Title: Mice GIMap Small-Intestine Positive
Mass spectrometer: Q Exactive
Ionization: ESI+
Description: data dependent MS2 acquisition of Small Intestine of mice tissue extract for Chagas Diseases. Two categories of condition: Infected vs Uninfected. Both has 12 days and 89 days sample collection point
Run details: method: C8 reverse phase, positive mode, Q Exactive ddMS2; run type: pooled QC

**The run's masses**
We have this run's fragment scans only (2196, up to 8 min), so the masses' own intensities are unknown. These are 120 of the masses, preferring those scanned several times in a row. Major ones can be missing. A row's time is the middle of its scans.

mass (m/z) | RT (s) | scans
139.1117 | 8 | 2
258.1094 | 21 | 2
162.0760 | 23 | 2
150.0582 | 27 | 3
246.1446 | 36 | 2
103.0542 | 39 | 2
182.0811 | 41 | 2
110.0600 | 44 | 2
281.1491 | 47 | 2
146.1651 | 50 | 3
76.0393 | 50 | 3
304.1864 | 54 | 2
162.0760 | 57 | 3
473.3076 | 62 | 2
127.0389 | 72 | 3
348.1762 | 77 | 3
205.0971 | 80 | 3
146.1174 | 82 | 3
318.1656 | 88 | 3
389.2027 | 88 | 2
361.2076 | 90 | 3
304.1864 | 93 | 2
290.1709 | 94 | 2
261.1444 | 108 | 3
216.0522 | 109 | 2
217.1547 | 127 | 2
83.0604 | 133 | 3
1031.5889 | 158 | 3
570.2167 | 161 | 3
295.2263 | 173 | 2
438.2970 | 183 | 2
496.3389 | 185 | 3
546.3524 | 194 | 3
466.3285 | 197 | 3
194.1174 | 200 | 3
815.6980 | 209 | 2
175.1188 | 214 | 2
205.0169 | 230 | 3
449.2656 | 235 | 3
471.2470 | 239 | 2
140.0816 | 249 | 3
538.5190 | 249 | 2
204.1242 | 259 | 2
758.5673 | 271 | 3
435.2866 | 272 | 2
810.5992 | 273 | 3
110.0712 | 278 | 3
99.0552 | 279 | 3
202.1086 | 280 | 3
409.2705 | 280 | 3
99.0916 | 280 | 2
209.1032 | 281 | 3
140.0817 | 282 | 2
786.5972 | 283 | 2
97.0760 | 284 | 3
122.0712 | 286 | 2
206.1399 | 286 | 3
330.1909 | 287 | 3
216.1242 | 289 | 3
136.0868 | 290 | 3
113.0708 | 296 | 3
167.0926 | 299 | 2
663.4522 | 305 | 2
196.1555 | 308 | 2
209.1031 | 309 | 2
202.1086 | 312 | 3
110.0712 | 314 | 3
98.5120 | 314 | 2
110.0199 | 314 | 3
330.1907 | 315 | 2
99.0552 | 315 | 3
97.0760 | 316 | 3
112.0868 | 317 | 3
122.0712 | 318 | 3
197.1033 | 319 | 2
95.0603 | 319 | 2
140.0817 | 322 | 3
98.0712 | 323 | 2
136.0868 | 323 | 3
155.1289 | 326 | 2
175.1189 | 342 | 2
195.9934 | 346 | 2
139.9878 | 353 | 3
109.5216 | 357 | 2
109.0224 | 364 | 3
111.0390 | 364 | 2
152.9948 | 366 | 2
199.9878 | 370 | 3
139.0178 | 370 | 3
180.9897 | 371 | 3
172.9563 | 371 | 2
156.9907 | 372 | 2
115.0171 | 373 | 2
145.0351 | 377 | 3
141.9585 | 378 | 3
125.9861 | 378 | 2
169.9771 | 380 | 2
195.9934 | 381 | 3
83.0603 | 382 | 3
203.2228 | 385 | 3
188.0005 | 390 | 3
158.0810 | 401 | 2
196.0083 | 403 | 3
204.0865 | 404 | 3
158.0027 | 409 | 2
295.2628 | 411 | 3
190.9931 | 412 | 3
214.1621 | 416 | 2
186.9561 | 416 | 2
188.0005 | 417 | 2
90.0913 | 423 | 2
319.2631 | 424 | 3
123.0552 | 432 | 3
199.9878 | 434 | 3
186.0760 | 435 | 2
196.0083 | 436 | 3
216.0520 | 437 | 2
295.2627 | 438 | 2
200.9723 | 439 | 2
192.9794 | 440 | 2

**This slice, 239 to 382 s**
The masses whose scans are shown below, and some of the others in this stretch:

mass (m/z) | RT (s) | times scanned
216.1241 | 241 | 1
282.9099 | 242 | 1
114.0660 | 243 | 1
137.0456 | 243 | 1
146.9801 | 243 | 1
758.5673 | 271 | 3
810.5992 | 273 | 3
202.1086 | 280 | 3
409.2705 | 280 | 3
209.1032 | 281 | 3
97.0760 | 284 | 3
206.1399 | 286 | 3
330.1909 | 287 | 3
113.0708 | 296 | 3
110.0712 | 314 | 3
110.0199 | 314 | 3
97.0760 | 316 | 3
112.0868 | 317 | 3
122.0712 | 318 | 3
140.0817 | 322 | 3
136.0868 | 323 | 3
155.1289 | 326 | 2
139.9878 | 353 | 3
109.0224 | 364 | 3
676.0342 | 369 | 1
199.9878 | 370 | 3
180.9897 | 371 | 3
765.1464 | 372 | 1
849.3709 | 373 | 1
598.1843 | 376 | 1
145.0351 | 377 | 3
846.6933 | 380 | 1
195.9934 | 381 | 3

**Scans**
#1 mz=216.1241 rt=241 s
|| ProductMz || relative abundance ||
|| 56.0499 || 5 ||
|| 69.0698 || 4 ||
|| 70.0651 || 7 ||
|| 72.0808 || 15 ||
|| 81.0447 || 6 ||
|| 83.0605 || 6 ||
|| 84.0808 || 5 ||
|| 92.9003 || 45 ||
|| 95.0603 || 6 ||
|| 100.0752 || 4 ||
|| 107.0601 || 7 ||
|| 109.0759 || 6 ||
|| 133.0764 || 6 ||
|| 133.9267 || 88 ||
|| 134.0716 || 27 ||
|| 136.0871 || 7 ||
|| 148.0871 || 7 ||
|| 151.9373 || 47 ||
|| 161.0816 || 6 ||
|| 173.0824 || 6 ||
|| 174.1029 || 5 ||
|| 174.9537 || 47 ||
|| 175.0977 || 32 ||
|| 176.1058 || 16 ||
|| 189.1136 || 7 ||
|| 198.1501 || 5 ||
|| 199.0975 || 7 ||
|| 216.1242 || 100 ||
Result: The ion is C11H14N5+. This scan alone may not settle the call. Much of the strong signal is not assigned to this ion.

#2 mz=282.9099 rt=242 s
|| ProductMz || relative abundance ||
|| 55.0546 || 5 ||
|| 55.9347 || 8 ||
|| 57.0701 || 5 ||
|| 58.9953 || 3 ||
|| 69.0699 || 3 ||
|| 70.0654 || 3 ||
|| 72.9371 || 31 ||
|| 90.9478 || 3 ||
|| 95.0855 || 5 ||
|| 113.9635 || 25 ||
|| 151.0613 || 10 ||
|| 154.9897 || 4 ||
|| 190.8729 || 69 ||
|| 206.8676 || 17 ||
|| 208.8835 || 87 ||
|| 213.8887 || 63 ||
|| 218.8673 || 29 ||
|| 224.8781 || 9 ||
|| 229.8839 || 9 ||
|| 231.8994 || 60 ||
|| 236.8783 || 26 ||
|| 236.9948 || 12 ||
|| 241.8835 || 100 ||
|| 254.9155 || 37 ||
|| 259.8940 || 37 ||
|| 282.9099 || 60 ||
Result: Reads as inorganic or metal-containing ion.

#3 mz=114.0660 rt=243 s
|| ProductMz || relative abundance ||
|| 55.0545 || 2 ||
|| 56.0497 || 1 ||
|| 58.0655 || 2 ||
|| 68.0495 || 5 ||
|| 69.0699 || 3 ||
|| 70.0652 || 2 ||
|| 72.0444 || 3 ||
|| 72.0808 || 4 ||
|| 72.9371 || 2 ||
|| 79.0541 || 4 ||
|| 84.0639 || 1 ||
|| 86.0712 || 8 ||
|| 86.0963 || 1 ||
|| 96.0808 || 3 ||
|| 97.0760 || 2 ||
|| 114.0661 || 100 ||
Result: The ion is C4H8N3O+.

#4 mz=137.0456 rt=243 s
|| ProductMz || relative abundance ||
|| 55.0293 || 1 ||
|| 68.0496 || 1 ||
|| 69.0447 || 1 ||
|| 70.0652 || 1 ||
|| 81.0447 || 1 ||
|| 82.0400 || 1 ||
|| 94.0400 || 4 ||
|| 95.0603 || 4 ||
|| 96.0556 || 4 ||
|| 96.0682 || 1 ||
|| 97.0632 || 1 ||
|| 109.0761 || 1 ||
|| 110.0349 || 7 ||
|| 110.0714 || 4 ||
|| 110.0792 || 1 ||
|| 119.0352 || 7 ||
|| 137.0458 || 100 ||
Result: Tentatively Hypoxanthine, Oc1ncnc2nc[nH]c12 (C5H4N4O, [M+H]+). Class: Imidazopyrimidines.
Ranked candidates for C5H4N4O [M+H]+:
  0.66 Hypoxanthine, Oc1ncnc2nc[nH]c12
  0.05 Allopurinol, Oc1ncnc2n[nH]cc12
  0.29 none of these
Peak formulas, by exact mass:
  m/z 55.0293 C2H3N2+
  m/z 69.0447 C3H5N2+
  m/z 81.0447 C4H5N2+
  m/z 82.0400 C3H4N3+
  m/z 94.0400 C4H4N3+
  m/z 110.0349 C4H4N3O+
  m/z 119.0352 C5H3N4+
  m/z 137.0458 C5H5N4O+ precursor

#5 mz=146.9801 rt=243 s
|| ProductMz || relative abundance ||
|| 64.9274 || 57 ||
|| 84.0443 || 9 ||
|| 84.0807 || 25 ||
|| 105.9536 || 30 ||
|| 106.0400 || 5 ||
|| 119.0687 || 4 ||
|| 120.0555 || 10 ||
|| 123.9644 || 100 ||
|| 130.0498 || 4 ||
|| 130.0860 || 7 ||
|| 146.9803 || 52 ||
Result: Reads as inorganic or metal-containing ion.

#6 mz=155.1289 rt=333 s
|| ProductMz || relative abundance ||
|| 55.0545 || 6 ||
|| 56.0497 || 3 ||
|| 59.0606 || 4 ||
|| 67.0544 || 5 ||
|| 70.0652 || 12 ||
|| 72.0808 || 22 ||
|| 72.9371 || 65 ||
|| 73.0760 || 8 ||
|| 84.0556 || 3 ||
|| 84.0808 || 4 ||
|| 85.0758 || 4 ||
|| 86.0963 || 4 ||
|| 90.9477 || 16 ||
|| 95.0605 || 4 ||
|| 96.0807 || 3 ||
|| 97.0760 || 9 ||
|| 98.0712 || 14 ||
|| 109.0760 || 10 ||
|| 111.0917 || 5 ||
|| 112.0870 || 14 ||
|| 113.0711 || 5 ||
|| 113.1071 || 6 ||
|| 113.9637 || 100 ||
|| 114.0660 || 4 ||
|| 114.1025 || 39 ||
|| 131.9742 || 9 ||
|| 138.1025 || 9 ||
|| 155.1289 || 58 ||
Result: The ion is C7H15N4+.

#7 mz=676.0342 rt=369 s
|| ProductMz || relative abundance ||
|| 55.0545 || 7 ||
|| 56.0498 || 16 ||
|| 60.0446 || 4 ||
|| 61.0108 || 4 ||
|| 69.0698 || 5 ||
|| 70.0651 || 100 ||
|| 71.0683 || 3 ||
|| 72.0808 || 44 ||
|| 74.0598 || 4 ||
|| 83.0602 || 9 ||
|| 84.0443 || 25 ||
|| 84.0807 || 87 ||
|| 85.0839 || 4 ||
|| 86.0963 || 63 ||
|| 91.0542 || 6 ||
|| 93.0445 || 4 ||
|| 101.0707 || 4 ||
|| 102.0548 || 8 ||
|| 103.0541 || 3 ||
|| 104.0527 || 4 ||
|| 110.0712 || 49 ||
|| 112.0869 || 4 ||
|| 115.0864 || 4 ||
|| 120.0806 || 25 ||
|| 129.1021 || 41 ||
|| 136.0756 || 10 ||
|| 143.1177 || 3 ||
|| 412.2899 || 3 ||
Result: Low-mass fragments fit 136.0756 C8H10NO+, 129.1021 C6H13N2O+, 120.0806 C8H10N+, 110.0712 C5H8N3+, 102.0548 C4H8NO2+, 91.0542 C7H7+, 86.0963 C5H12N+, 84.0807 C5H10N+, 84.0443 C4H6NO+, 83.0602 C4H7N2+, 72.0808 C4H10N+, 70.0651 C4H8N+, 69.0698 C5H9+, 56.0498 C3H6N+, 55.0545 C4H7+. Formula: undetermined. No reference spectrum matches.

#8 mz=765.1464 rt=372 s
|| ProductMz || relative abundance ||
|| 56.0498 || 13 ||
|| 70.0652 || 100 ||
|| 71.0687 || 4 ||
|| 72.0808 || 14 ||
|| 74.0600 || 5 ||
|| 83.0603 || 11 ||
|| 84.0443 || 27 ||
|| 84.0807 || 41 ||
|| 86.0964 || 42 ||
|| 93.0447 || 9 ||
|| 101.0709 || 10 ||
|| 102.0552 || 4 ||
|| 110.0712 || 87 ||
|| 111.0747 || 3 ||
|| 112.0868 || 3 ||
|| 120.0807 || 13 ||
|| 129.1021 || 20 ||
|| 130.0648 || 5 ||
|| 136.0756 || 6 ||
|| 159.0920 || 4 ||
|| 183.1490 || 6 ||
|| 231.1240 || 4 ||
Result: Low-mass fragments fit 136.0756 C8H10NO+, 129.1021 C6H13N2O+, 120.0807 C8H10N+, 110.0712 C5H8N3+, 101.0709 C4H9N2O+, 93.0447 C5H5N2+, 86.0964 C5H12N+, 84.0807 C5H10N+, 84.0443 C4H6NO+, 83.0603 C4H7N2+, 72.0808 C4H10N+, 70.0652 C4H8N+, 56.0498 C3H6N+. Formula: undetermined. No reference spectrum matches.

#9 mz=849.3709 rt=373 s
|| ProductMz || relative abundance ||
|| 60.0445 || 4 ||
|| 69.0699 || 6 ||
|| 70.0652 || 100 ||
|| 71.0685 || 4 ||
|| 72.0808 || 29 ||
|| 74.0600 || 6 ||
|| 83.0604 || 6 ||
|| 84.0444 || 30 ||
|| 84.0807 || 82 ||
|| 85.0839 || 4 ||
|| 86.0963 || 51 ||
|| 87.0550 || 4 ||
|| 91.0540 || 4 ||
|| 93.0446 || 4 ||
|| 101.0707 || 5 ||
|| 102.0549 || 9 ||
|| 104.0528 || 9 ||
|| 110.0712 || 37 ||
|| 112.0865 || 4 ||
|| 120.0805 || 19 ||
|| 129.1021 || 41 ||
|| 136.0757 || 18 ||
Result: Low-mass fragments fit 136.0757 C8H10NO+, 129.1021 C6H13N2O+, 120.0805 C8H10N+, 110.0712 C5H8N3+, 102.0549 C4H8NO2+, 101.0707 C4H9N2O+, 86.0963 C5H12N+, 84.0807 C5H10N+, 84.0444 C4H6NO+, 83.0604 C4H7N2+, 74.0600 C3H8NO+, 72.0808 C4H10N+, 70.0652 C4H8N+, 69.0699 C5H9+. Formula: undetermined. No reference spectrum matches.

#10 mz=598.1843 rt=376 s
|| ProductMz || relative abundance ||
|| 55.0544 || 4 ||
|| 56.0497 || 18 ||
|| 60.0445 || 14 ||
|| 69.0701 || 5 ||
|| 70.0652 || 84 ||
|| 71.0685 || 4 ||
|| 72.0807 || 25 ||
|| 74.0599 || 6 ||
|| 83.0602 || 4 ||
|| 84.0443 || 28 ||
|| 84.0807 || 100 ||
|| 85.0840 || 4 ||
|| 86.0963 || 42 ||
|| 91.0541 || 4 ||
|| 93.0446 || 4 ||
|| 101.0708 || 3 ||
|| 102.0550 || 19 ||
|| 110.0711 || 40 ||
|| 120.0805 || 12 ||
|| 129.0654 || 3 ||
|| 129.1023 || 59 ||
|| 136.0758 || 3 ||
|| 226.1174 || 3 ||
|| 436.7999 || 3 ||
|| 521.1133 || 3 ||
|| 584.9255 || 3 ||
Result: Low-mass fragments fit 129.1023 C6H13N2O+, 120.0805 C8H10N+, 110.0711 C5H8N3+, 102.0550 C4H8NO2+, 86.0963 C5H12N+, 84.0807 C5H10N+, 84.0443 C4H6NO+, 74.0599 C3H8NO+, 72.0807 C4H10N+, 70.0652 C4H8N+, 60.0445 C2H6NO+, 56.0497 C3H6N+. Candidate ion formulas, none certain: C21H28N9O12+, score 0.25. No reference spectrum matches.

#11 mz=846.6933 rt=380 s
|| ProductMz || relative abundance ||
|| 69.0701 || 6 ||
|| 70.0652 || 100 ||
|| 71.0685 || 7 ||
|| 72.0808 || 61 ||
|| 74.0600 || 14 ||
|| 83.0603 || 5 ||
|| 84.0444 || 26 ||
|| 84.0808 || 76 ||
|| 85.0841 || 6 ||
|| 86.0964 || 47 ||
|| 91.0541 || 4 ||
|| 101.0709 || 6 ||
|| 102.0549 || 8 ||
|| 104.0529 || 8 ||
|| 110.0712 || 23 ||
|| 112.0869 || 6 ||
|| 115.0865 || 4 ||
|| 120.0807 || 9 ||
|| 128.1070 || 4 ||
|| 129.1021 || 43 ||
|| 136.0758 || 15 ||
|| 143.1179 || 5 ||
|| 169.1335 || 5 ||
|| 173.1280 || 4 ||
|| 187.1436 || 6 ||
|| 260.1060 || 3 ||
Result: Low-mass fragments fit 143.1179 C7H15N2O+, 136.0758 C8H10NO+, 129.1021 C6H13N2O+, 120.0807 C8H10N+, 112.0869 C5H10N3+, 110.0712 C5H8N3+, 102.0549 C4H8NO2+, 101.0709 C4H9N2O+, 86.0964 C5H12N+, 84.0808 C5H10N+, 84.0444 C4H6NO+, 83.0603 C4H7N2+, 74.0600 C3H8NO+, 72.0808 C4H10N+, 70.0652 C4H8N+, 69.0701 C5H9+. Formula: undetermined. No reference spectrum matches.

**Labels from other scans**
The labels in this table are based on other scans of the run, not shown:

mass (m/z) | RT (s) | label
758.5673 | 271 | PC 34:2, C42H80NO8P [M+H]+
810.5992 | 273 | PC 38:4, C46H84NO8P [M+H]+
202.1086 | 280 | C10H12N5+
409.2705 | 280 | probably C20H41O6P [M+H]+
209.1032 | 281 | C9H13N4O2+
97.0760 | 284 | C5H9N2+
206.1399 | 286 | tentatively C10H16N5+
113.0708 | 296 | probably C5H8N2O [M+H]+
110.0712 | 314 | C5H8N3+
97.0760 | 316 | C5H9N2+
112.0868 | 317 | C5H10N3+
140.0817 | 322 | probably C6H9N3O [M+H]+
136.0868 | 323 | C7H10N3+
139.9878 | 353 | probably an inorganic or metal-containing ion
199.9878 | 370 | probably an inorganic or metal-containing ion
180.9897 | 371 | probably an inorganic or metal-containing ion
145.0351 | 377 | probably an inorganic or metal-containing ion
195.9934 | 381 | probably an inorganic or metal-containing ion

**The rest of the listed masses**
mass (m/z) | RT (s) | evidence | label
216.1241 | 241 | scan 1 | probably C11H14N5+ (the spectrum may be mixed)
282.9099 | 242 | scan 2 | probably an inorganic or metal-containing ion
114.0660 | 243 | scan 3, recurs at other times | probably C4H8N3O+ (perhaps background, or a peak's tail)
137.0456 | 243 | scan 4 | tentatively Hypoxanthine, C5H4N4O [M+H]+
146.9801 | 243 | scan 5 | probably an inorganic or metal-containing ion
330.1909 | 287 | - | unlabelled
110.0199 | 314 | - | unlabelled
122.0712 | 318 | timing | probably [M+H-H2O]+ of the molecule that gives 140.0817 (C6H9N3O)
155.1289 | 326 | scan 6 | probably C7H15N4+
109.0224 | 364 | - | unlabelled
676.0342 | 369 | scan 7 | unlabelled
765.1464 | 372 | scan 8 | unlabelled
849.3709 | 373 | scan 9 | unlabelled
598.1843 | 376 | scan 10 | unlabelled
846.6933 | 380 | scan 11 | unlabelled

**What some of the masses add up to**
- At 322 s, 2 masses probably come from one molecule, C6H9N3O: 140.0817 [M+H]+ and 122.0712 [M+H-H2O]+.